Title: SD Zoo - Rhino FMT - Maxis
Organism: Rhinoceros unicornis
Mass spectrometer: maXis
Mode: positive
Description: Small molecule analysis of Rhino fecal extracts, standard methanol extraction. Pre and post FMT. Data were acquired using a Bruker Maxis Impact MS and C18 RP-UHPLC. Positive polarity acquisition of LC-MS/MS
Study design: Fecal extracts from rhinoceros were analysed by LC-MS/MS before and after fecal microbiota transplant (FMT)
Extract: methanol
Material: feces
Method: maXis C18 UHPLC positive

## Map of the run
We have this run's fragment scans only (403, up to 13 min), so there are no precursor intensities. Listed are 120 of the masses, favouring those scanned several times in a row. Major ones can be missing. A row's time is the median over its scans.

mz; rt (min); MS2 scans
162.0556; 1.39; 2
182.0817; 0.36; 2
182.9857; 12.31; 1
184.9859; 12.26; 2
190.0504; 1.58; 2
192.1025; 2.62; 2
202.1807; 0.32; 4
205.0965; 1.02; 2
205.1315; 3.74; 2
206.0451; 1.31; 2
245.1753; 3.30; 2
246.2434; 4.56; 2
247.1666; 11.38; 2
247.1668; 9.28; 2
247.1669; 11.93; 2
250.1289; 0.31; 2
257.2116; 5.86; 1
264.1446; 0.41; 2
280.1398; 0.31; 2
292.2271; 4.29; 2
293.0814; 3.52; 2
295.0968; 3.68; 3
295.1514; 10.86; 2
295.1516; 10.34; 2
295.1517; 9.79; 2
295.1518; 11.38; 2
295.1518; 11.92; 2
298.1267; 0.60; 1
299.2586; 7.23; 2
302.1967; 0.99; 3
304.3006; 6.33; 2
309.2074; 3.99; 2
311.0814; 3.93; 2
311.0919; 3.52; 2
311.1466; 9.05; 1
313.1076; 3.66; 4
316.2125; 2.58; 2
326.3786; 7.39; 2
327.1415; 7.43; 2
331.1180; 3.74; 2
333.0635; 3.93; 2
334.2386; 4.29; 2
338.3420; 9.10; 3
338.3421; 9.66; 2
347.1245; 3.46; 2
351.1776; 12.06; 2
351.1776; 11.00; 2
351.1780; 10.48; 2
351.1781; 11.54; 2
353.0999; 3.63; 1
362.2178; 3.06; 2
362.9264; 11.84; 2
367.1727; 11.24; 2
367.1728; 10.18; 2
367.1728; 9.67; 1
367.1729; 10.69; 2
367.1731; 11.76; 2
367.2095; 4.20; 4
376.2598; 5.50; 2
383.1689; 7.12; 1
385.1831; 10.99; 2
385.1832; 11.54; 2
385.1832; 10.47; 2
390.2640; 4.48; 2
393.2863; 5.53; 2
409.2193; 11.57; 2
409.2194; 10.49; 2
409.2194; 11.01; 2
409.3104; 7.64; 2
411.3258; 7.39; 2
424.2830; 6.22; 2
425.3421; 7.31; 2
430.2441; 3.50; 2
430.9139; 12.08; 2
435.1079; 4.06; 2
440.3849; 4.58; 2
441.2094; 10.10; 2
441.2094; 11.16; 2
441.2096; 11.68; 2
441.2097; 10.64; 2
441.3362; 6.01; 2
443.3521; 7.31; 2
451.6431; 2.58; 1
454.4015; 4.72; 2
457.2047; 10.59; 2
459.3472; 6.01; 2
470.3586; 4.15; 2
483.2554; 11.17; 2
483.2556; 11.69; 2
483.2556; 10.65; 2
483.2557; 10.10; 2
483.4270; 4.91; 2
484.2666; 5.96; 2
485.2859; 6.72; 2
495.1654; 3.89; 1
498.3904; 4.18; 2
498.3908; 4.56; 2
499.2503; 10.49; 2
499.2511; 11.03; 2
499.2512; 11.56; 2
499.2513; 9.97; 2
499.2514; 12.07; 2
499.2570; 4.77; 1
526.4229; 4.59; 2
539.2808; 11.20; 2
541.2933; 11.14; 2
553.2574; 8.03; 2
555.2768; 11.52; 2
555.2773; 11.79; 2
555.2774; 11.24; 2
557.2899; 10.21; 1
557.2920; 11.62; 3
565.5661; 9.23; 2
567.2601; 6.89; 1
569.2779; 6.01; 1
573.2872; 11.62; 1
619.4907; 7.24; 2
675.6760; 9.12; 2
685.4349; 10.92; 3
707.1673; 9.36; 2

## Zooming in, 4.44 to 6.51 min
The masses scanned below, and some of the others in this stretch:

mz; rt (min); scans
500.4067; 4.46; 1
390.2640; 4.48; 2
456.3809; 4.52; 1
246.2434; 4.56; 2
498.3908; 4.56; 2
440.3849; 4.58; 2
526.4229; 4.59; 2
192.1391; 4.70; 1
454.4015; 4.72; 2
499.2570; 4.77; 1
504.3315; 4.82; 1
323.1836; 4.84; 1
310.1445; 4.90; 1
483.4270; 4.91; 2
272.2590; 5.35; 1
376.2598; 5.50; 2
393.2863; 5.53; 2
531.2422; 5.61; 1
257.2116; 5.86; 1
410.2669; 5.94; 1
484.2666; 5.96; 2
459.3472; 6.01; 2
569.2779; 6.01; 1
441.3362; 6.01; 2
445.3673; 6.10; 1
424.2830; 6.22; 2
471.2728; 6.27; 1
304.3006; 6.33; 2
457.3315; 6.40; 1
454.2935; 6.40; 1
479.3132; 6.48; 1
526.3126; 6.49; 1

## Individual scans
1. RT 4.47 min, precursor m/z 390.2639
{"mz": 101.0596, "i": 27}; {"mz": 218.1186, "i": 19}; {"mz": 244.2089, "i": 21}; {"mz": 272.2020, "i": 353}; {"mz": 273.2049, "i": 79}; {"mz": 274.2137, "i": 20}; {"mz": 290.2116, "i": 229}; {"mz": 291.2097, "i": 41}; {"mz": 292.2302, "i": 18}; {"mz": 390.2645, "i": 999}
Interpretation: Ion C23H36NO4+, likely [M+H]+ of C23H35NO4; structure open.
Peak assignments:
- 101.0596 C5H9O2+
- 218.1186 C13H16NO2+
- 272.2020 C18H26NO+
- 290.2116 C18H28NO2+
- 291.2097 C22H27+
- 390.2645 C23H36NO4+ (precursor)

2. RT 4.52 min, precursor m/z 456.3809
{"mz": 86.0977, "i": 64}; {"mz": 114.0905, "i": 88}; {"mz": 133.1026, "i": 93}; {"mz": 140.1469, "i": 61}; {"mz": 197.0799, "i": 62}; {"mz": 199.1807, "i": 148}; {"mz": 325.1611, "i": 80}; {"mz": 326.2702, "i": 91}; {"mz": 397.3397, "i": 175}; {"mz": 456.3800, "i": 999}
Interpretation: Formula: undetermined. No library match.

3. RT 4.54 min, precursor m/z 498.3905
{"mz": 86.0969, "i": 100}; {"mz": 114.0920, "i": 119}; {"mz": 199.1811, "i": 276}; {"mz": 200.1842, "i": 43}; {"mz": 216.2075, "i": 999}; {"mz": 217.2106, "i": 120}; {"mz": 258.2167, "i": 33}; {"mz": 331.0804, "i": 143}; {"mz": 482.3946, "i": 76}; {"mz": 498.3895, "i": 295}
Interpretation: Candidate ion formulas, none certain: C27H52N3O5+ 0.59. Top candidate: [M+H]+ of C27H51N3O5. If C27H52N3O5+: peaks explained: 216.2075 C11H26N3O+, 199.1811 C11H23N2O+, 114.0920 C6H12NO+, 86.0969 C5H12N+. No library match.

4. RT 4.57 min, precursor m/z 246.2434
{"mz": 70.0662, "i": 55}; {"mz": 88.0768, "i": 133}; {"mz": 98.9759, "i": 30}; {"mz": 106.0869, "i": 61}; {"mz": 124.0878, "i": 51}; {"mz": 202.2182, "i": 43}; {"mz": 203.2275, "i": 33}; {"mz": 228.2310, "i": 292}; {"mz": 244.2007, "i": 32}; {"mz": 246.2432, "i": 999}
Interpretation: Ion formula C14H32NO2+; adduct and structure open. A better scan would help confirm this.

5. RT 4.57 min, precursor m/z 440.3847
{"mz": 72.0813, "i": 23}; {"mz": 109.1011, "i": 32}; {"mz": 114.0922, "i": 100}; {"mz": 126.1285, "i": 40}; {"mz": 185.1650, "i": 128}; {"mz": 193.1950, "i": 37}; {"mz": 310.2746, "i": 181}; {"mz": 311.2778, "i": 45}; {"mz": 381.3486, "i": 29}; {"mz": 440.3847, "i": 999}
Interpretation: Ion formula probably C25H50N3O3+.
Peak assignments:
- 72.0813 C4H10N+
- 109.1011 C8H13+
- 114.0922 C6H12NO+
- 126.1285 C8H16N+
- 185.1650 C10H21N2O+
- 193.1950 C14H25+
- 310.2746 C19H36NO2+
- 381.3486 C23H45N2O2+ loss of C2H5NO
- 440.3847 C25H50N3O3+ (precursor)

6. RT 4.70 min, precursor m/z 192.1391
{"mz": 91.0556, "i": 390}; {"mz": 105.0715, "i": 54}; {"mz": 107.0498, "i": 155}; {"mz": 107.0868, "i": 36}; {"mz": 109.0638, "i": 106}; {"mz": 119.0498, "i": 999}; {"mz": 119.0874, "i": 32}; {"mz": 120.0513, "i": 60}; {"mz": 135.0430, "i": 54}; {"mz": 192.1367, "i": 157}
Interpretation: Ion formula C12H18NO+; adduct and structure open. Likely class: Benzene and substituted derivatives. A better scan would help confirm this.
Peak assignments:
- 107.0498 C7H7O+ loss of C5H11N
- 119.0498 C8H7O+ loss of C4H11N
- 192.1367 C12H18NO+ (precursor)

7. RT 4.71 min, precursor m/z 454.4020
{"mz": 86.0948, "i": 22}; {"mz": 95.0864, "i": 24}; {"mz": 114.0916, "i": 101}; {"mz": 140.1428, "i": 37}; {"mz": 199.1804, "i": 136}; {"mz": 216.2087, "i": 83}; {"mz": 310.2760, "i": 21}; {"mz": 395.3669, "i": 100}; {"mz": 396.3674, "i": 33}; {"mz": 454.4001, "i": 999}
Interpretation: Low-mass fragments fit 140.1428 C9H18N+, 95.0864 C7H11+. Formula: undetermined. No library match.

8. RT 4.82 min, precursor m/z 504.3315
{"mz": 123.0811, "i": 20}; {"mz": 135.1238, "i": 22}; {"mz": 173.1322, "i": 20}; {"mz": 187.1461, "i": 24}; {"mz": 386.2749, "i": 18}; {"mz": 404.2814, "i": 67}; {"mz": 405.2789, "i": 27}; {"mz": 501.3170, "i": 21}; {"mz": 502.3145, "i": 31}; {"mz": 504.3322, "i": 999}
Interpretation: Low-mass fragments fit 123.0811 C8H11O+. Formula: undetermined. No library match.

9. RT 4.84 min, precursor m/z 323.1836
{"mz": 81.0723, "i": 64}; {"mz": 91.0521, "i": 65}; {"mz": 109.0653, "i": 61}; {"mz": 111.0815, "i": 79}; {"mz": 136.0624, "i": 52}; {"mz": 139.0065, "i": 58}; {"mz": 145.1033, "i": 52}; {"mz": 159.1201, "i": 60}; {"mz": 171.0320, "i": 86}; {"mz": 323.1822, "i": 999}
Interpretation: Ion formula C16H28NaO5+; adduct and structure open. This ion alone may not settle the call.

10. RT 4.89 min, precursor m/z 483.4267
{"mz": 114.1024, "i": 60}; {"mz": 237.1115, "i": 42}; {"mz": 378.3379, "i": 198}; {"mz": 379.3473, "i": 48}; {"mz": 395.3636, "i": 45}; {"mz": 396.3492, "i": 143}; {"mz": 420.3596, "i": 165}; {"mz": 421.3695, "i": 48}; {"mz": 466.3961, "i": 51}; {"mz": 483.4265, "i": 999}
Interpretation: Ion C27H55N4O3+, likely [M+H]+ of C27H54N4O3; structure open.
Peak assignments:
- 114.1024 C5H12N3+
- 378.3379 C24H44NO2+
- 395.3636 C24H47N2O2+ loss of C3H8N2O
- 396.3492 C24H46NO3+ loss of C3H9N3
- 420.3596 C25H46N3O2+
- 483.4265 C27H55N4O3+ (precursor)
Candidates for C27H54N4O3 [M+H]+, with the chance of each:
- CN(C)C(=N)NCCCCNC(=O)CCCCCCCCCCCCCCCCCCC(=O)O (in silico), p=0.07
- N=C(N)NCCCCNC(=O)CCCCCCCCCCCCCCCCCCCCC(=O)O (in silico), p=0.05
- not listed, p=0.88

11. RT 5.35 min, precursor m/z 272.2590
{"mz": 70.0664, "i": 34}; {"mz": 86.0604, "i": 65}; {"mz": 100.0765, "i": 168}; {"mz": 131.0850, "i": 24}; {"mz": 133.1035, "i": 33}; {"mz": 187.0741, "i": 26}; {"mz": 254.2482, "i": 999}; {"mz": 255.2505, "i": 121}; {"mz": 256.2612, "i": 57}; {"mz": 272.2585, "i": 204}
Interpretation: Ion C16H34NO2+, likely [M+H]+ of C16H33NO2; structure open.
Peak assignments:
- 86.0604 C4H8NO+
- 100.0765 C5H10NO+
- 254.2482 C16H32NO+ loss of H2O
- 272.2585 C16H34NO2+ (precursor)
Candidates for C16H33NO2 [M+H]+, with the chance of each:
- CCCCCCCCCCCCN1CCOC(O)C1 (in silico), p=0.11
- not listed, p=0.89

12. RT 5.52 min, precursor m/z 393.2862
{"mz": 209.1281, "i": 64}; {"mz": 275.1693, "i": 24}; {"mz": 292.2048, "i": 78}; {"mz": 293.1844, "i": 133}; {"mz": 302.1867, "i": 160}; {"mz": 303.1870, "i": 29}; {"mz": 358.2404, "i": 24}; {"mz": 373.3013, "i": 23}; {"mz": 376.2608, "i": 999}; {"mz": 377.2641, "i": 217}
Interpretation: [M+NH4]+ of C21H33N3O3; best candidate, uncertain: CC(C)(C)C(=O)Nc1cc(NC(=O)C(C)(C)C)cc(NC(=O)C(C)(C)C)c1. Likely class: Benzene and substituted derivatives.
Peak assignments:
- 209.1281 C11H17N2O2+
- 302.1867 C19H26O3+•
- 376.2608 C21H34N3O3+ loss of NH3
Candidates for C21H33N3O3 [M+NH4]+, with the chance of each:
- CC(C)(C)C(=O)Nc1cc(NC(=O)C(C)(C)C)cc(NC(=O)C(C)(C)C)c1, p=0.67
- N-[3,5-bis(2-methylbutanoylamino)phenyl]-2-methylbutanamide, CCC(C)C(=O)Nc1cc(NC(=O)C(C)CC)cc(NC(=O)C(C)CC)c1, p=0.05
- not listed, p=0.28

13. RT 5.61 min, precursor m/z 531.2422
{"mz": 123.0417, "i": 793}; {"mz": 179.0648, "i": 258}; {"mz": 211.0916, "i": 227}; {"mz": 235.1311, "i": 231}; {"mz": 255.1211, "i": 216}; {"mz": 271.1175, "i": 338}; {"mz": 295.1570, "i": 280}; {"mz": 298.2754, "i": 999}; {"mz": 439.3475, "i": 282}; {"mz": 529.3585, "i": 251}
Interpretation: Formula: undetermined. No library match.

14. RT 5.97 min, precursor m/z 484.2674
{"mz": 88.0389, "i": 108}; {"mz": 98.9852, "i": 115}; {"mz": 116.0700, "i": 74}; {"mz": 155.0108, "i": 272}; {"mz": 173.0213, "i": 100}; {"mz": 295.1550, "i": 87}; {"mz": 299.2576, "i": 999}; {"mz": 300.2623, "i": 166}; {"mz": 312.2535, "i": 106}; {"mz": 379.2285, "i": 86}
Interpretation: Tentatively the lipid LPS 15:0 (C21H42NO9P, [M+H]+).
Peak assignments:
- 88.0389 C3H6NO2+
- 98.9852 H4O4P+
- 116.0700 C5H10NO2+
- 155.0108 C3H8O5P+
- 173.0213 C3H10O6P+
- 299.2576 C18H35O3+
- 312.2535 C18H34NO3+

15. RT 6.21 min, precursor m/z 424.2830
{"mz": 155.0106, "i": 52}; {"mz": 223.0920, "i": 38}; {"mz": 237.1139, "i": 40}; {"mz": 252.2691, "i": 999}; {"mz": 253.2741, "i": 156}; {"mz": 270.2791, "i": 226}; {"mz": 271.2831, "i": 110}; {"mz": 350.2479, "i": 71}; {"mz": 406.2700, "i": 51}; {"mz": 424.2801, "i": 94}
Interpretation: Ion C20H43NO6P+, likely [M+H]+ of C20H42NO6P; structure open. Likely class: Glycerophospholipids.
Peak assignments:
- 155.0106 C3H8O5P+
- 252.2691 C17H34N+
- 270.2791 C17H36NO+
- 350.2479 C17H37NO4P+ loss of C3H6O2
- 424.2801 C20H43NO6P+ (precursor)

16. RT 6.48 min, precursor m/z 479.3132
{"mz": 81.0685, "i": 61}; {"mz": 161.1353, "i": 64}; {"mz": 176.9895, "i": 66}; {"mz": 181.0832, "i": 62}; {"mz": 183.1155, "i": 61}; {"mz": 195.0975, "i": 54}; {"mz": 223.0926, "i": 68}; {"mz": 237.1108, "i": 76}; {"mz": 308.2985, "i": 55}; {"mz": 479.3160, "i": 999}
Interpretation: Ion C29H44NaO4+, likely [M+Na]+ of C29H44O4; structure open. This ion alone may not settle the call.
Peak assignments:
- 181.0832 C8H14NaO3+
- 479.3160 C29H44NaO4+ (precursor)

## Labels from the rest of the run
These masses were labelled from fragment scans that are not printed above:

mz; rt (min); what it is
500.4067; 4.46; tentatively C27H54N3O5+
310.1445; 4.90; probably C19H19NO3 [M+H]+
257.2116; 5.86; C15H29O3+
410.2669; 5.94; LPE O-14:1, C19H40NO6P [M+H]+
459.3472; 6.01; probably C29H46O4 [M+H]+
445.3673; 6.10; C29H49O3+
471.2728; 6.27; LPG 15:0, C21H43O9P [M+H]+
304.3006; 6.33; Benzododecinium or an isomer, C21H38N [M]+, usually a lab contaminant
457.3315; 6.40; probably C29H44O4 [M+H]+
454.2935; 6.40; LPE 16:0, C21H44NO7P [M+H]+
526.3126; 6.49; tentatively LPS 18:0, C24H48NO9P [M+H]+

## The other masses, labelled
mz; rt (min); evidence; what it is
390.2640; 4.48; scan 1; probably C23H35NO4 [M+H]+
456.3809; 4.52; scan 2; no label
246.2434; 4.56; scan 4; probably C14H32NO2+
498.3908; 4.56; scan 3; no label
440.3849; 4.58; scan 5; tentatively C25H50N3O3+
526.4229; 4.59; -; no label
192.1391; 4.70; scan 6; probably C12H18NO+
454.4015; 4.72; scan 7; no label
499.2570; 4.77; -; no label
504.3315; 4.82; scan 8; no label
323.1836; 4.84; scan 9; probably C16H28NaO5+
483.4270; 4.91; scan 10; probably C27H54N4O3 [M+H]+
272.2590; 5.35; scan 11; probably C16H33NO2 [M+H]+
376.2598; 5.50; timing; probably [M+H]+ of the molecule that gives 393.2863 (C21H33N3O3), usually a lab contaminant
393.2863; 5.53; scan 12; tentatively CC(C)(C)C(=O)Nc1cc(NC(=O)C(C)(C)C)cc(NC(=O)C(C)(C)C)c1, C21H33N3O3 [M+NH4]+, usually a lab contaminant
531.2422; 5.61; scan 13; no label
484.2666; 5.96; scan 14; tentatively LPS 15:0, C21H42NO9P [M+H]+
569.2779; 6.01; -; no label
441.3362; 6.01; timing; probably [M+H-H2O]+ of the molecule that gives 459.3472 (C29H46O4)
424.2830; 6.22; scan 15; probably C20H42NO6P [M+H]+
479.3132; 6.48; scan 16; probably C29H44O4 [M+Na]+

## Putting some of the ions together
- At 5.53 min, 2 masses probably come from one molecule, tentatively CC(C)(C)C(=O)Nc1cc(NC(=O)C(C)(C)C)cc(NC(=O)C(C)(C)C)c1 (C21H33N3O3), usually a lab contaminant: 393.2863 [M+NH4]+ and 376.2598 [M+H]+.
- At 6.01 min, 2 masses probably come from one molecule, C29H46O4: 459.3472 [M+H]+ and 441.3362 [M+H-H2O]+.